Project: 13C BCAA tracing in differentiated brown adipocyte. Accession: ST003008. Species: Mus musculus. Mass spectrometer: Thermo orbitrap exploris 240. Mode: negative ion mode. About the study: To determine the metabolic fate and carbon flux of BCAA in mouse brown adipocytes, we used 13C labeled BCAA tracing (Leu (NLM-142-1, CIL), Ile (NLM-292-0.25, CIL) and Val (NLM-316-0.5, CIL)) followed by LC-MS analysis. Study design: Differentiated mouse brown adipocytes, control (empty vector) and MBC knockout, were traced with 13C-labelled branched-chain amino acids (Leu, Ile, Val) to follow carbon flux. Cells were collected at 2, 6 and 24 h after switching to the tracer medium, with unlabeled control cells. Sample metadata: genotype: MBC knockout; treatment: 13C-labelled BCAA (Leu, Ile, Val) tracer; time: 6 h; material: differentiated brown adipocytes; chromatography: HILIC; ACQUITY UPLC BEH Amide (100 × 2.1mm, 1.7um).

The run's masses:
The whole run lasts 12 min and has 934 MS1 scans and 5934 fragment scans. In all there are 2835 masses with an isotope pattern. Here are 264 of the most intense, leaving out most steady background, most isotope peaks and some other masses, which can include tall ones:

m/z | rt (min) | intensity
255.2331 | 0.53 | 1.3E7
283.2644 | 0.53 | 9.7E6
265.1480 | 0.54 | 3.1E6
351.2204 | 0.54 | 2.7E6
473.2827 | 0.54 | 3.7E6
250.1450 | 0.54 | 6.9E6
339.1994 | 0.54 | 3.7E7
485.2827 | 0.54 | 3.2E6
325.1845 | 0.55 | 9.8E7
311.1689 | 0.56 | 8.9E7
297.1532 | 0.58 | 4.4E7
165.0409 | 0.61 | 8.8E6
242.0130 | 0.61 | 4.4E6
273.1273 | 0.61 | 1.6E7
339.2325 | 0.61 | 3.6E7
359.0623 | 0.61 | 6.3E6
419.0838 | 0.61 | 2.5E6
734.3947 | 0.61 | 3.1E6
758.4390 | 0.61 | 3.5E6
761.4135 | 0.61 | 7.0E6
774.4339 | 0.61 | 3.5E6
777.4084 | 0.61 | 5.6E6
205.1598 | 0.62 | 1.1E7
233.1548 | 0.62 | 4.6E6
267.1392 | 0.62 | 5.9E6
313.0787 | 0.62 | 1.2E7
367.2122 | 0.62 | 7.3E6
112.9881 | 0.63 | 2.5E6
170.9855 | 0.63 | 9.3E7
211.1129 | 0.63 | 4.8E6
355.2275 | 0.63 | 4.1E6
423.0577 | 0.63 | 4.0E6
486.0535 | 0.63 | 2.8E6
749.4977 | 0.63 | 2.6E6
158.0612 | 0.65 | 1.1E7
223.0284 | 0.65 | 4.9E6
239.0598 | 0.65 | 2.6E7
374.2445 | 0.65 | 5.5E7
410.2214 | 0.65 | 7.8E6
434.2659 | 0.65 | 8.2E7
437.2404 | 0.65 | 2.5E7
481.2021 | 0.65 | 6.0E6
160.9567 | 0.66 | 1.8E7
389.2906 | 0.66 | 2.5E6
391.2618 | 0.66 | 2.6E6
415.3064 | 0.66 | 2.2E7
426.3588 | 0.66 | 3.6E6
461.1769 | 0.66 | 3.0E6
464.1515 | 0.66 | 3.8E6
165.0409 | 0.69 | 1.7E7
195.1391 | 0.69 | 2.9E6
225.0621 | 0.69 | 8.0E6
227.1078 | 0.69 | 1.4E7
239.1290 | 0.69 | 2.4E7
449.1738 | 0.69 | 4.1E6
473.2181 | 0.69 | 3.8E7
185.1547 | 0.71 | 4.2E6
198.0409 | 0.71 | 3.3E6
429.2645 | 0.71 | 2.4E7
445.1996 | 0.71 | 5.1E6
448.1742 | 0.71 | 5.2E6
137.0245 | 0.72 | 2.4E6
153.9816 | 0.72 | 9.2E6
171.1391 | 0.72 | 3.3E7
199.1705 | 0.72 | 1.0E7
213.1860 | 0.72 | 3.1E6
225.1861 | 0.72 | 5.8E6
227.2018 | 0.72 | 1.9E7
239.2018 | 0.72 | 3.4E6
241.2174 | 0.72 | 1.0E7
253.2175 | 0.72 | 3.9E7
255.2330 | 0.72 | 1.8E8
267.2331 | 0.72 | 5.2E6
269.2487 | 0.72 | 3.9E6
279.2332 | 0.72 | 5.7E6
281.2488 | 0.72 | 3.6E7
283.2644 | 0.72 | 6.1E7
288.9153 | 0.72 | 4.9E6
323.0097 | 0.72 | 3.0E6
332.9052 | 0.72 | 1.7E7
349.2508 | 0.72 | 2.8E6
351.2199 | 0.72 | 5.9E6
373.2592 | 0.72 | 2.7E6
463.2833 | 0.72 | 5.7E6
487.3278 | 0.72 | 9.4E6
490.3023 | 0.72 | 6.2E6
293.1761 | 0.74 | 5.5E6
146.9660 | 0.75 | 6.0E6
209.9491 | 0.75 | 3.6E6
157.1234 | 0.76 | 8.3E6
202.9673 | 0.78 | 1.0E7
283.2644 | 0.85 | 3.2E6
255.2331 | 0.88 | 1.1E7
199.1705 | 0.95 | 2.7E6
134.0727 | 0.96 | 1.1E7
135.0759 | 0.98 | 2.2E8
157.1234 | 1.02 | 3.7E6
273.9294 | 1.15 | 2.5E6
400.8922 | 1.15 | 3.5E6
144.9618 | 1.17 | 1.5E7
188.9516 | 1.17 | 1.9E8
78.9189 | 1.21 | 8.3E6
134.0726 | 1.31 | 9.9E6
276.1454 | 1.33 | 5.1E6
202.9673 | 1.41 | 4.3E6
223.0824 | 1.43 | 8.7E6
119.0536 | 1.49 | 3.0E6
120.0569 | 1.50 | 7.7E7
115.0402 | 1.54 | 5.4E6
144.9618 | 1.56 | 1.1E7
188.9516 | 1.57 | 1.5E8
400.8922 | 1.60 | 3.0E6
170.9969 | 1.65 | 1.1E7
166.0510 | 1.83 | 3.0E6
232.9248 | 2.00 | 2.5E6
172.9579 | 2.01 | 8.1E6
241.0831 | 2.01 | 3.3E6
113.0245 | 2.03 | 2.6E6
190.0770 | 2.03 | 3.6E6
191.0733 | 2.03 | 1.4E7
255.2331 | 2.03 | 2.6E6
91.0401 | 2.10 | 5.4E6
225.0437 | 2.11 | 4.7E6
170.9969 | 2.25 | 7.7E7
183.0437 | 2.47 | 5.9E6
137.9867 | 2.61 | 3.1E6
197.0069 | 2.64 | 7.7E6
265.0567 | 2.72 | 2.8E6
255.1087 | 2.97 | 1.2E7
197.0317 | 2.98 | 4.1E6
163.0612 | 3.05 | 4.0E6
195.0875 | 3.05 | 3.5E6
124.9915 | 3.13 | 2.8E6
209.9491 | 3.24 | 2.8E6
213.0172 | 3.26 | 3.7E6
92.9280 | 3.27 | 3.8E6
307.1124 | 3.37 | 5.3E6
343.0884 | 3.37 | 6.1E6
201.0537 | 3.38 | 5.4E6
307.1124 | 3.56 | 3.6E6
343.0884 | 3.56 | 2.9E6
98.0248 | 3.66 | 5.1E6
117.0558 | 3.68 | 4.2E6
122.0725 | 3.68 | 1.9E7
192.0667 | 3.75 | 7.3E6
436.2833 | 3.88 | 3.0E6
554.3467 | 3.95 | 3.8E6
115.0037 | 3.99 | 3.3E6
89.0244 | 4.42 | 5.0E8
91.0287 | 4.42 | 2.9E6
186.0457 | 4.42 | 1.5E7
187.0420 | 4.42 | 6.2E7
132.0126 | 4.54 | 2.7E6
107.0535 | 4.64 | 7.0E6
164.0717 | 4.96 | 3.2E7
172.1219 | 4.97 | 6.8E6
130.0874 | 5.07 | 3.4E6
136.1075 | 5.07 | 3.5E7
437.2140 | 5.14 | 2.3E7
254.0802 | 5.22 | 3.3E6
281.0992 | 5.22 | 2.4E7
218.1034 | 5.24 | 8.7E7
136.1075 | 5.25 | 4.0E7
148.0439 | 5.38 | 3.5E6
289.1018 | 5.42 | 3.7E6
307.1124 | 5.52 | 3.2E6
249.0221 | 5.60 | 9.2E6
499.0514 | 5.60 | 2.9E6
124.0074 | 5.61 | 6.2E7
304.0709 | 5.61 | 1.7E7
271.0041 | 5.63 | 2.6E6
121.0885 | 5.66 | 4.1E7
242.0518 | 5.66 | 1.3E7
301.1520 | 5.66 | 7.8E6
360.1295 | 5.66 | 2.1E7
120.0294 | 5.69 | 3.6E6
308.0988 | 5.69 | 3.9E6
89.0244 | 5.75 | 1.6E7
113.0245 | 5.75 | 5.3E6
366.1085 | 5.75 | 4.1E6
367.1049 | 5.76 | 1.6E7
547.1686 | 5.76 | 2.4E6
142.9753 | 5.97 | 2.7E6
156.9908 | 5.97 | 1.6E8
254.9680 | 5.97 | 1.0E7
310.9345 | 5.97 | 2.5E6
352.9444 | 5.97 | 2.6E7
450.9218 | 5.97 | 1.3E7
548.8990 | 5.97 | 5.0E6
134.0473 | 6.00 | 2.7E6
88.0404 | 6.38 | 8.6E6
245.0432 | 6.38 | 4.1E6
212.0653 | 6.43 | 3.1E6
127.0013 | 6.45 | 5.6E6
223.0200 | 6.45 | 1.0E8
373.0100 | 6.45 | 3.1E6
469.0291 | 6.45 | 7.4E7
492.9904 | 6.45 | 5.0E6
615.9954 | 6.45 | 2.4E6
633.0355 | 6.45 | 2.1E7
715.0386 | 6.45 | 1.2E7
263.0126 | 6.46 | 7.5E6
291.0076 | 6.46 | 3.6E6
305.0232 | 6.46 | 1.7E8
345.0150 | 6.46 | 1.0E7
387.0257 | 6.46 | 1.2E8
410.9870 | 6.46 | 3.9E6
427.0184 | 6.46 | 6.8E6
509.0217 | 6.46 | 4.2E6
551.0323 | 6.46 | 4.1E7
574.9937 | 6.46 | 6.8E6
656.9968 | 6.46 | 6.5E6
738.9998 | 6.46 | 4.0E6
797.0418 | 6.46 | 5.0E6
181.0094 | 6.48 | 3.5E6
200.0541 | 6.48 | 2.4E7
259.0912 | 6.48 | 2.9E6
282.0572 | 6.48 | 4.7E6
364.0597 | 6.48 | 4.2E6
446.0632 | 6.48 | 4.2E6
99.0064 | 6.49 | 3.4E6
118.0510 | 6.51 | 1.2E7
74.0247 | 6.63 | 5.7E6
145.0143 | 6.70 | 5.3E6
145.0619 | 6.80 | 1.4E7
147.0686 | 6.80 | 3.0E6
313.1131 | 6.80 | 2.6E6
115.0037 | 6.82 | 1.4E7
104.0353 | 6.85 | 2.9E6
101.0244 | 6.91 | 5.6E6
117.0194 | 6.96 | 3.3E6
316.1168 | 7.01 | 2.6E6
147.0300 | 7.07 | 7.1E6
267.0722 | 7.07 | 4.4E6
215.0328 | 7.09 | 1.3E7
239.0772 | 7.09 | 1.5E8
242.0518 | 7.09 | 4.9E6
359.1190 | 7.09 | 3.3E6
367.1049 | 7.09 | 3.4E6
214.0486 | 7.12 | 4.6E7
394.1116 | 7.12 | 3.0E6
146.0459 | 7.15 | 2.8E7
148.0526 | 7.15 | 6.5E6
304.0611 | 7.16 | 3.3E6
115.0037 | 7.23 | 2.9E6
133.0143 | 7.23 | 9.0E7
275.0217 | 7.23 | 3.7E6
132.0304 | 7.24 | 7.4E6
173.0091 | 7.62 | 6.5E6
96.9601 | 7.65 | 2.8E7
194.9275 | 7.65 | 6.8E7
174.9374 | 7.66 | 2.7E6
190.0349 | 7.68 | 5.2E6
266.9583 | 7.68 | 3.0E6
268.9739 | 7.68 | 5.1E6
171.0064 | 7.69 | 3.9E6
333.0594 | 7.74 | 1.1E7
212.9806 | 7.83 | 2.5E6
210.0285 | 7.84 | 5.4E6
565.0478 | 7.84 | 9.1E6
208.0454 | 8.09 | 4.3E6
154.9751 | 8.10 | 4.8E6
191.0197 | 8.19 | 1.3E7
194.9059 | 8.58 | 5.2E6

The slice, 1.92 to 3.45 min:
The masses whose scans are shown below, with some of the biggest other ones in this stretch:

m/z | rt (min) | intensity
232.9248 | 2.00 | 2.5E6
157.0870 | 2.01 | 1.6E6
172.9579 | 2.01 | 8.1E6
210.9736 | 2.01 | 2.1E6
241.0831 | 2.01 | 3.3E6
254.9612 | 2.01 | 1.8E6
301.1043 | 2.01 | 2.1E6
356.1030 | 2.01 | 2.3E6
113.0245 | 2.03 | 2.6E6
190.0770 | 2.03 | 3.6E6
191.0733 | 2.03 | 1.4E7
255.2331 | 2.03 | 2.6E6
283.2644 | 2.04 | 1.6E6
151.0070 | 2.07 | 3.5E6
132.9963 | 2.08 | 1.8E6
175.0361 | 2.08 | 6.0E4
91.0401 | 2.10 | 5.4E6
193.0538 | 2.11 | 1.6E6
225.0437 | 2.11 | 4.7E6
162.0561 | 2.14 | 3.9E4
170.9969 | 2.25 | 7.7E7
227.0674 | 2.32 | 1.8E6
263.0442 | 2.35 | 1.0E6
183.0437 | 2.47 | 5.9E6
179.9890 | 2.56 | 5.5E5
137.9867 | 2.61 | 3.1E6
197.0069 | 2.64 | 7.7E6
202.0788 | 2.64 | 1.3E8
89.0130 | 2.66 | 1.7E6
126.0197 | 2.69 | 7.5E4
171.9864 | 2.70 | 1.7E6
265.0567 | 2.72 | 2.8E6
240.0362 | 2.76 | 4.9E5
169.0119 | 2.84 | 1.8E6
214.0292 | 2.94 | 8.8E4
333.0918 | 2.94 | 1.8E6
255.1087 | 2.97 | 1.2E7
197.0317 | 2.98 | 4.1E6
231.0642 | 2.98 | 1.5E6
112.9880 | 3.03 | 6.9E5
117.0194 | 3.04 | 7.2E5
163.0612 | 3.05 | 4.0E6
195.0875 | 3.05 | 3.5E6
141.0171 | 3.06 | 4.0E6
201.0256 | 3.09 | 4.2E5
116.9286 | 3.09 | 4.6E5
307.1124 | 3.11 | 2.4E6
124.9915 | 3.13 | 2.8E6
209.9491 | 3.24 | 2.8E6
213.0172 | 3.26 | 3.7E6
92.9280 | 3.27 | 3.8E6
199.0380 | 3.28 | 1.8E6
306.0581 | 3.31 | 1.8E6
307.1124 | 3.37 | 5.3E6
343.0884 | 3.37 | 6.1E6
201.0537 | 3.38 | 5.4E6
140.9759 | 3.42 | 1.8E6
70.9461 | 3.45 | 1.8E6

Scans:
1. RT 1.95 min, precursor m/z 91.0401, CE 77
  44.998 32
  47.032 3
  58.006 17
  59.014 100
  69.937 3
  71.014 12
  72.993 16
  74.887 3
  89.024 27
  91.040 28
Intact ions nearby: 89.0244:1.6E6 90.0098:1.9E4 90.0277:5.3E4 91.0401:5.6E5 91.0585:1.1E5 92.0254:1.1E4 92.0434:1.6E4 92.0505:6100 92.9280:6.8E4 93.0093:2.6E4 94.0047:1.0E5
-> The ion is C3H7O3-. Confidence 1.00. Class: Organooxygen compounds.
Assigned peaks: m/z 44.998 CHO2- loss of C2H6O; m/z 59.014 C2H3O2- loss of CH4O; m/z 91.040 C3H7O3- precursor

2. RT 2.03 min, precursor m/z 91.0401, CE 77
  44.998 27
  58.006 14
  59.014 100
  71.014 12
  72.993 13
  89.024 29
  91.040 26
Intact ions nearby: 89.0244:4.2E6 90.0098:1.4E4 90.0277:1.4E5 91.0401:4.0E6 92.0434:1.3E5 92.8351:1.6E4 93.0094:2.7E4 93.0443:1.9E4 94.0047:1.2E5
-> The ion is C3H7O3-. Confidence 1.00. Class: Organooxygen compounds.
Assigned peaks: m/z 44.998 CHO2- loss of C2H6O; m/z 59.014 C2H3O2- loss of CH4O; m/z 91.040 C3H7O3- precursor

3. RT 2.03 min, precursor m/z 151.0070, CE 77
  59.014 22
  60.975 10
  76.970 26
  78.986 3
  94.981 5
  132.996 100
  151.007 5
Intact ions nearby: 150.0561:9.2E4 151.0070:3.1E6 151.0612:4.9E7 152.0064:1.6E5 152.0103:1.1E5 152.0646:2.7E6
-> The ion is C4H7O4S-. Confidence 0.97.
Assigned peaks: m/z 59.014 C2H3O2- loss of C2H4O2S; m/z 60.975 CHOS- loss of C3H6O3; m/z 76.970 CHO2S- loss of C3H6O2; m/z 94.981 CH3O3S- loss of C3H4O; m/z 132.996 C4H5O3S- loss of H2O; m/z 151.007 C4H7O4S- precursor

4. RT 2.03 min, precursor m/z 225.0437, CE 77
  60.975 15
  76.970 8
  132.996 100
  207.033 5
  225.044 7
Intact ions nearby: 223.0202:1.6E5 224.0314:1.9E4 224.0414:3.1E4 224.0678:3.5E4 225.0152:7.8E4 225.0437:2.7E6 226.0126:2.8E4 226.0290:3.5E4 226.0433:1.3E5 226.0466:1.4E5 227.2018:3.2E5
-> C7H13O6S-; most likely C7H14O6S as [M-H]-. No structure assigned. Confidence 0.84.
Assigned peaks: m/z 60.975 CHOS-; m/z 76.970 CHO2S-; m/z 132.996 C4H5O3S- loss of C3H8O3; m/z 207.033 C7H11O5S- loss of H2O; m/z 225.044 C7H13O6S- precursor

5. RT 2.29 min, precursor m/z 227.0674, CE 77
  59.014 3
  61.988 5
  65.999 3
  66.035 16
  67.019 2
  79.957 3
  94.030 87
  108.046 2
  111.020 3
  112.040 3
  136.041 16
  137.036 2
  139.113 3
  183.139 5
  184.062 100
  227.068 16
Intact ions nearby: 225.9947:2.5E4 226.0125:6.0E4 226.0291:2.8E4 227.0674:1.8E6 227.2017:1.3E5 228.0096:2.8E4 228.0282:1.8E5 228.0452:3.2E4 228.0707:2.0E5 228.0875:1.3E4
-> Neutral formula C9H12N2O5 ([M-H]-); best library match deoxyuridine, SMILES O=c1ccn(C2CC(O)C(CO)O2)c(=O)[nH]1. (Pyrimidine nucleosides).
Assigned peaks: m/z 66.035 C4H4N-; m/z 94.030 C5H4NO-; m/z 111.020 C4H3N2O2- from *n1ccc(=O)[nH]c1=O; m/z 112.040 C5H6NO2-; m/z 136.041 C7H6NO2- loss of C2H5NO3; m/z 137.036 C6H5N2O2- loss of C3H6O3; m/z 184.062 C8H10NO4- loss of HNCO; m/z 227.068 C9H11N2O5- precursor

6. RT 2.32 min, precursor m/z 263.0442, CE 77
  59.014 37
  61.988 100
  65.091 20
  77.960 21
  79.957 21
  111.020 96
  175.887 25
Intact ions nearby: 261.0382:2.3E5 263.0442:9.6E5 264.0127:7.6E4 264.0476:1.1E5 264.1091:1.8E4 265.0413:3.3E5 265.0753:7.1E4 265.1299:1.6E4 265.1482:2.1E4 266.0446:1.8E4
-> Appears at about the same time as scan 5, and the two masses fit one molecule, C9H12N2O5, as [M-H]- there and [M+Cl]- here. The ion is then C9H12ClN2O5-.
Assigned peaks: m/z 59.014 C2H3O2-; m/z 111.020 C4H3N2O2-

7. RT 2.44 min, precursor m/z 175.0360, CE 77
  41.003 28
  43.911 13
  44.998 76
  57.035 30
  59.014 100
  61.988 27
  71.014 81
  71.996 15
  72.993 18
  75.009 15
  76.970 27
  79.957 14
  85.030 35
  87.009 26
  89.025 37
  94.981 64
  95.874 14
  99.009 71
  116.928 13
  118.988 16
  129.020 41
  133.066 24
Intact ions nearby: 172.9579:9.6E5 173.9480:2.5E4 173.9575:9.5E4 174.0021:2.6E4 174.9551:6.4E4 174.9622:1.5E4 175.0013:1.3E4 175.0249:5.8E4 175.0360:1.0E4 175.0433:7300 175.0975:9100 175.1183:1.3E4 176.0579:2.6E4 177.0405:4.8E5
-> The ion is C5H7N2O5-. Confidence 0.93.
Assigned peaks: m/z 41.003 C2HO-; m/z 44.998 CHO2-; m/z 57.035 C3H5O-; m/z 59.014 C2H3O2-; m/z 71.014 C3H3O2-; m/z 72.993 C2HO3-; m/z 75.009 C2H3O3-; m/z 85.030 C4H5O2- loss of CH2N2O3; m/z 87.009 C3H3O3- loss of C2H4N2O2; m/z 89.025 C3H5O3- loss of C2H2N2O2; m/z 99.009 C4H3O3- loss of CH4N2O2

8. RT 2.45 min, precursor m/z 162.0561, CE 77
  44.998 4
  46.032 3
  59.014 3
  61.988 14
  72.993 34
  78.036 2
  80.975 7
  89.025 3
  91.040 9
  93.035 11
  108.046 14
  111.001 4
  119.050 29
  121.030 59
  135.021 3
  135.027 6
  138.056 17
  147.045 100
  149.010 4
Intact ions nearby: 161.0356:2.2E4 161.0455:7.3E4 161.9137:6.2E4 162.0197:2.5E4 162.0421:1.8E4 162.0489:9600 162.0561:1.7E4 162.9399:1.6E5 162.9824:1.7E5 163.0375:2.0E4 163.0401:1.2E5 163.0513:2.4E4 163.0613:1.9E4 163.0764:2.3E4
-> Small ions: 108.046 C6H6NO-, 93.035 C6H5O-. The spectrum may be mixed.

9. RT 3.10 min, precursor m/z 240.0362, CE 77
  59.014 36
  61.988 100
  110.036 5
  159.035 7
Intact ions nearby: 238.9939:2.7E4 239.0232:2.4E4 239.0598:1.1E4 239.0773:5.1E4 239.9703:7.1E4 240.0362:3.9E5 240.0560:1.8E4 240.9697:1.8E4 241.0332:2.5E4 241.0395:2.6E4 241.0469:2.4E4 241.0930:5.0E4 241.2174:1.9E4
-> Best ion formula, uncertain: C6H10NO9-. Confidence 0.51.
Assigned peaks: m/z 59.014 C2H3O2-

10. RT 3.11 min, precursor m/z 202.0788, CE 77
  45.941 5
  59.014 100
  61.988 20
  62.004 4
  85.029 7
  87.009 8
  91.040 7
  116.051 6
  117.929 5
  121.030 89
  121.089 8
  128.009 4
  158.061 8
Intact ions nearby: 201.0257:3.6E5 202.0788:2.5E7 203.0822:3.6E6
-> Unknown.

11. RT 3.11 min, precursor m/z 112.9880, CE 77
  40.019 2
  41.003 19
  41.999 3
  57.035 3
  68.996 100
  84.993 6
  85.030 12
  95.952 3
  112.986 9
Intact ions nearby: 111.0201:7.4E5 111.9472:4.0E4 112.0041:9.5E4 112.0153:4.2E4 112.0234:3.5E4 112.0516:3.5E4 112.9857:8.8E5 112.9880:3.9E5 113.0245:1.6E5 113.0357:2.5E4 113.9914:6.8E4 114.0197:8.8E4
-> C4HO4-; most likely C4H2O4 as [M-H]-. No structure assigned.

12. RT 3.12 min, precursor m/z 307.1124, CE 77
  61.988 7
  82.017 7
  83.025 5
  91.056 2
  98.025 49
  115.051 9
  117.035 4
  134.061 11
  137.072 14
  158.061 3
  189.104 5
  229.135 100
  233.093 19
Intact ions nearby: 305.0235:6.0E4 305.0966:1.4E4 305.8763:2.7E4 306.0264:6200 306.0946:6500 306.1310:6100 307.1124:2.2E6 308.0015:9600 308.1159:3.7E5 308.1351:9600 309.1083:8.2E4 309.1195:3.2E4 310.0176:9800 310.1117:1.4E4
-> [M-H]- of C15H20N2O3S, probably benzylpenilloic acid, CC1(C)SC(CNC(=O)Cc2ccccc2)NC1C(=O)O. Confidence 0.78. Class: Carboxylic acids and derivatives.
Assigned peaks: m/z 83.025 C3H3N2O-; m/z 98.025 C4H4NO2-; m/z 115.051 C4H7N2O2-; m/z 134.061 C8H8NO- from *NC(=O)Cc1ccccc1; m/z 137.072 C7H9N2O-; m/z 189.104 C11H13N2O-; m/z 229.135 C14H17N2O- loss of CH2O2S; m/z 233.093 C12H13N2O3- loss of C3H6S
Structure candidates for C15H20N2O3S [M-H]-, most likely first: benzylpenilloic acid, CC1(C)SC(CNC(=O)Cc2ccccc2)NC1C(=O)O (0.78); none of these (0.22)

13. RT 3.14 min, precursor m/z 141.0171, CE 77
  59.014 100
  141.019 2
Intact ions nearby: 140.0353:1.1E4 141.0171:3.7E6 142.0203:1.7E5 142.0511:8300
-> Reads as salt cluster ion (C4H6O4Na-). Confidence 0.97.

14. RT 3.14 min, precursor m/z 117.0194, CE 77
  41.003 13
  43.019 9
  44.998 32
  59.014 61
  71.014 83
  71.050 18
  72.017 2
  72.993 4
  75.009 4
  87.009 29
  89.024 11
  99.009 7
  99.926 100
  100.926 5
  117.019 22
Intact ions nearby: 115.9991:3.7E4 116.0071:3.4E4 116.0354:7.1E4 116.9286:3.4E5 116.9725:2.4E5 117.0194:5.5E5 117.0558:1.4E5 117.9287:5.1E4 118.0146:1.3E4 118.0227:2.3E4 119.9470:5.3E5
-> The ion is C4H5O4-. Confidence 0.99. The spectrum may be mixed.
Assigned peaks: m/z 41.003 C2HO- loss of C2H4O3; m/z 43.019 C2H3O- loss of C2H2O3; m/z 44.998 CHO2- loss of C3H4O2; m/z 59.014 C2H3O2- loss of C2H2O2; m/z 71.014 C3H3O2- loss of CH2O2; m/z 75.009 C2H3O3- loss of C2H2O; m/z 87.009 C3H3O3- loss of CH2O; m/z 89.024 C3H5O3- loss of CO; m/z 99.009 C4H3O3- loss of H2O; m/z 117.019 C4H5O4- precursor

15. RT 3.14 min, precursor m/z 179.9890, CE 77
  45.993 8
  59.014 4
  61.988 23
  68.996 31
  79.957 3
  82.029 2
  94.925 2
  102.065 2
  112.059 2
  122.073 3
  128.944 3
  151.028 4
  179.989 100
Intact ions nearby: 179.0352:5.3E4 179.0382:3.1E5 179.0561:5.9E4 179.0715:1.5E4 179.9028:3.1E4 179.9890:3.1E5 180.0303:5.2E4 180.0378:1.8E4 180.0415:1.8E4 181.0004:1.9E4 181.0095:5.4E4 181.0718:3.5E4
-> Unassigned.

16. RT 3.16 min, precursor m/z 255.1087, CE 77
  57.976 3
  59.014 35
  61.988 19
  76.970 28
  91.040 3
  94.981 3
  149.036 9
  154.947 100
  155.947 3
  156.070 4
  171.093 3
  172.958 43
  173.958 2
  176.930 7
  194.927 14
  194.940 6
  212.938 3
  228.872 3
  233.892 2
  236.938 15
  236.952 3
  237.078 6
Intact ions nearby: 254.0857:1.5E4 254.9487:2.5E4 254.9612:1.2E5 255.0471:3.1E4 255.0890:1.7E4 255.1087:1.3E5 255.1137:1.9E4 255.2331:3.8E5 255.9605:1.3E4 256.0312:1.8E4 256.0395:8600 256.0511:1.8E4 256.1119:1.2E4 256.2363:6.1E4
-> Best ion formula, uncertain: C9H19O8-. This scan alone may not settle the call. The spectrum may be mixed.

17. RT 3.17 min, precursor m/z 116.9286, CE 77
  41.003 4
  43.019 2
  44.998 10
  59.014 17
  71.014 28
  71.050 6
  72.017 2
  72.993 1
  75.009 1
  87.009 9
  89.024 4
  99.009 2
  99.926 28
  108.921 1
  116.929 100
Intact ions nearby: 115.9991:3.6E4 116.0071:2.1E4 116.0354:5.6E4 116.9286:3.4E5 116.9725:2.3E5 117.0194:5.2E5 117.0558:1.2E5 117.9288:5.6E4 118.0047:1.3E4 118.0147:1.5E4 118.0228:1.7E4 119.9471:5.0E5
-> No annotation. The spectrum may be mixed.

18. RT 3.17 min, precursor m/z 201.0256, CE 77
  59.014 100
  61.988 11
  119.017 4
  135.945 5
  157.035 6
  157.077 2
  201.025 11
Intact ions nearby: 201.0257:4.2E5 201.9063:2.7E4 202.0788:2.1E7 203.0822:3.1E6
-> Candidate ion formulas, none certain: C5H13O4S2-, score 0.14.

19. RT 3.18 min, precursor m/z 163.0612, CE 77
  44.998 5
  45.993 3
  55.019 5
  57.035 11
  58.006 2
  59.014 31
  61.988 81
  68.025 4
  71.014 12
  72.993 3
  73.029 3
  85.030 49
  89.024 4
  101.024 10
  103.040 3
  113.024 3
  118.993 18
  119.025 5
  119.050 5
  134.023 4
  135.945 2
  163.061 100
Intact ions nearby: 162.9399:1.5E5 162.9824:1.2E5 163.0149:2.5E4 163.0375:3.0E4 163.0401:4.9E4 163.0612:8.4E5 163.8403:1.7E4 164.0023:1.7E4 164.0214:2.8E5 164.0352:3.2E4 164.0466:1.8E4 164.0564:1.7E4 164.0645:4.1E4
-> The ion is C6H11O5-. Confidence 1.00.
Assigned peaks: m/z 44.998 CHO2-; m/z 55.019 C3H3O-; m/z 57.035 C3H5O-; m/z 59.014 C2H3O2-; m/z 71.014 C3H3O2- loss of C3H8O3; m/z 85.030 C4H5O2- loss of C2H6O3; m/z 89.024 C3H5O3- loss of C3H6O2; m/z 101.024 C4H5O3- loss of C2H6O2; m/z 113.024 C5H5O3-; m/z 163.061 C6H11O5- precursor

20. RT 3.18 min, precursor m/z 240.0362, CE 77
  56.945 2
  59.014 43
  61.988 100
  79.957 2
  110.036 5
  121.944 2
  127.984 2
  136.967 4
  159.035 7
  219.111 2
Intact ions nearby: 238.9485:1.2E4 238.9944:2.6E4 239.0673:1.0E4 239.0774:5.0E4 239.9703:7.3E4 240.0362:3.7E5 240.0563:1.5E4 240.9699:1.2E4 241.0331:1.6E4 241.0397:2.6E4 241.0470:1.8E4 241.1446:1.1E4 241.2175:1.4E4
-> Best ion formula, uncertain: C6H10NO9-. Confidence 0.51.
Assigned peaks: m/z 59.014 C2H3O2-

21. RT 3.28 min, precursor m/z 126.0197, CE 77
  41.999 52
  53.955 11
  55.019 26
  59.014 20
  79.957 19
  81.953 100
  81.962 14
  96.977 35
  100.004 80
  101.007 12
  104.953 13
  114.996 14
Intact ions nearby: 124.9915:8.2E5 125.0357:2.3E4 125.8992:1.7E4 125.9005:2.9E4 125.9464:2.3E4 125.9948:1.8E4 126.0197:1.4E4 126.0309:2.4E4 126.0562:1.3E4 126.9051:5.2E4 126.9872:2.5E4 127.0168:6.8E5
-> C5H4NO3-; most likely C5H5NO3 as [M-H]-. No structure assigned. Some main peaks are unassigned, so the spectrum may be mixed. The spectrum may be mixed.

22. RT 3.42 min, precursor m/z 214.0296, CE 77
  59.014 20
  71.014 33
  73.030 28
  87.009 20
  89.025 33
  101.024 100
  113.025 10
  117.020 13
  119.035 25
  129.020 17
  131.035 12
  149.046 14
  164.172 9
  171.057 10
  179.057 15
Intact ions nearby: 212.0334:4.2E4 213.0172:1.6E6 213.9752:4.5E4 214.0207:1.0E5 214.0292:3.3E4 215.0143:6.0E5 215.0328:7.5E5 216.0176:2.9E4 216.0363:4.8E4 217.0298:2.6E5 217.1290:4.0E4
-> Small ions: 113.025 C5H5O3-, 101.024 C4H5O3-, 87.009 C3H3O3-, 73.030 C3H5O2-, 71.014 C3H3O2-, 59.014 C2H3O2-. The spectrum may be mixed.

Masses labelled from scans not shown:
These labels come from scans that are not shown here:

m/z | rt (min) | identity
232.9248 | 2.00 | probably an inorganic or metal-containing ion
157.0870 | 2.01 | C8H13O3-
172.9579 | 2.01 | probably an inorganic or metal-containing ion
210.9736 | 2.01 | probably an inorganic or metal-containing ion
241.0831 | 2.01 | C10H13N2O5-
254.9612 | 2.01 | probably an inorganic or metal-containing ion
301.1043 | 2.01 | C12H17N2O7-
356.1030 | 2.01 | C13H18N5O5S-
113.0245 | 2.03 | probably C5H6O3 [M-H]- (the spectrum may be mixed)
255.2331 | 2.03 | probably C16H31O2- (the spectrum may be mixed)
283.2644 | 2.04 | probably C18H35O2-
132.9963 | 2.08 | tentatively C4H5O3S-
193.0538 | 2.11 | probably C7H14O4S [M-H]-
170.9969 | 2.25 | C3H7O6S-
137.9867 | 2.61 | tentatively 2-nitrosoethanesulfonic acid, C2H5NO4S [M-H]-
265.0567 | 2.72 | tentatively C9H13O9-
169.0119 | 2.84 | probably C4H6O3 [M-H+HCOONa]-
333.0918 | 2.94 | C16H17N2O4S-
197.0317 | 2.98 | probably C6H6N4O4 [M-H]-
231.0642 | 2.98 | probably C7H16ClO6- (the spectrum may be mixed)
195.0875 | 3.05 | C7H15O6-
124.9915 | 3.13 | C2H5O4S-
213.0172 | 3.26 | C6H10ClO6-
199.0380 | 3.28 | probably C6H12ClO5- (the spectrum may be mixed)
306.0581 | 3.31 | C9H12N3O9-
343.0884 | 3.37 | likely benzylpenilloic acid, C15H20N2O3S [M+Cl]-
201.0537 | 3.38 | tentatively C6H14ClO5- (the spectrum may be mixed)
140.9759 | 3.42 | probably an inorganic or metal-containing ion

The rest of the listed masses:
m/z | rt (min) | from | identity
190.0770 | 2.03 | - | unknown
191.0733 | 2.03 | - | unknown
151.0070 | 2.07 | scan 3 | C4H7O4S-
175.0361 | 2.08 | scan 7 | C5H7N2O5-
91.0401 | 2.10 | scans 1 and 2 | C3H7O3-
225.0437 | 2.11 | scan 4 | probably C7H14O6S [M-H]-
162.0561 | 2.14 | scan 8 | unknown
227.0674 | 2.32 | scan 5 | putatively deoxyuridine, C9H12N2O5 [M-H]-
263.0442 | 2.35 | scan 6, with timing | probably [M+Cl]- of the molecule that gives 227.0674 (putatively deoxyuridine)
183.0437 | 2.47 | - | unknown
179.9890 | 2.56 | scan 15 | unknown
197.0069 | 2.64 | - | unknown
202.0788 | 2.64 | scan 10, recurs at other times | unknown (perhaps background, or a peak's tail)
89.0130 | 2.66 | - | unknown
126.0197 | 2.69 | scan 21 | probably C5H5NO3 [M-H]- (the spectrum may be mixed)
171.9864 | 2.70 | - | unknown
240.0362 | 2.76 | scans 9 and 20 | tentatively C6H10NO9-
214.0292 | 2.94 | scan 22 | unknown
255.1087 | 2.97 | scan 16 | tentatively C9H19O8- (the spectrum may be mixed)
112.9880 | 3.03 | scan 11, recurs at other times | probably C4H2O4 [M-H]- (perhaps background, or a peak's tail)
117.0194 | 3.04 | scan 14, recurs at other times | C4H5O4- (the spectrum may be mixed) (perhaps background, or a peak's tail)
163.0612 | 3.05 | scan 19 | C6H11O5-
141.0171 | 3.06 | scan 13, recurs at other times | probably a salt cluster ion (perhaps background, or a peak's tail)
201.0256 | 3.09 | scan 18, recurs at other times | unknown (perhaps background, or a peak's tail)
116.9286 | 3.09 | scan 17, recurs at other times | unknown (perhaps background, or a peak's tail)
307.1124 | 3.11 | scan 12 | likely benzylpenilloic acid, C15H20N2O3S [M-H]-
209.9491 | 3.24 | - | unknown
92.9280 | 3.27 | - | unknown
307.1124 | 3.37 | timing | probably [M-H]- of the molecule that gives 343.0884 (likely benzylpenilloic acid)
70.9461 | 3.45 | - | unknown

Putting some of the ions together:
- At 2.32 min, 2 masses probably come from one molecule, putatively deoxyuridine (C9H12N2O5): 227.0674 [M-H]- and 263.0442 [M+Cl]-.
- At 3.37 min, 2 masses probably come from one molecule, likely benzylpenilloic acid (C15H20N2O3S): 343.0884 [M+Cl]- and 307.1124 [M-H]-.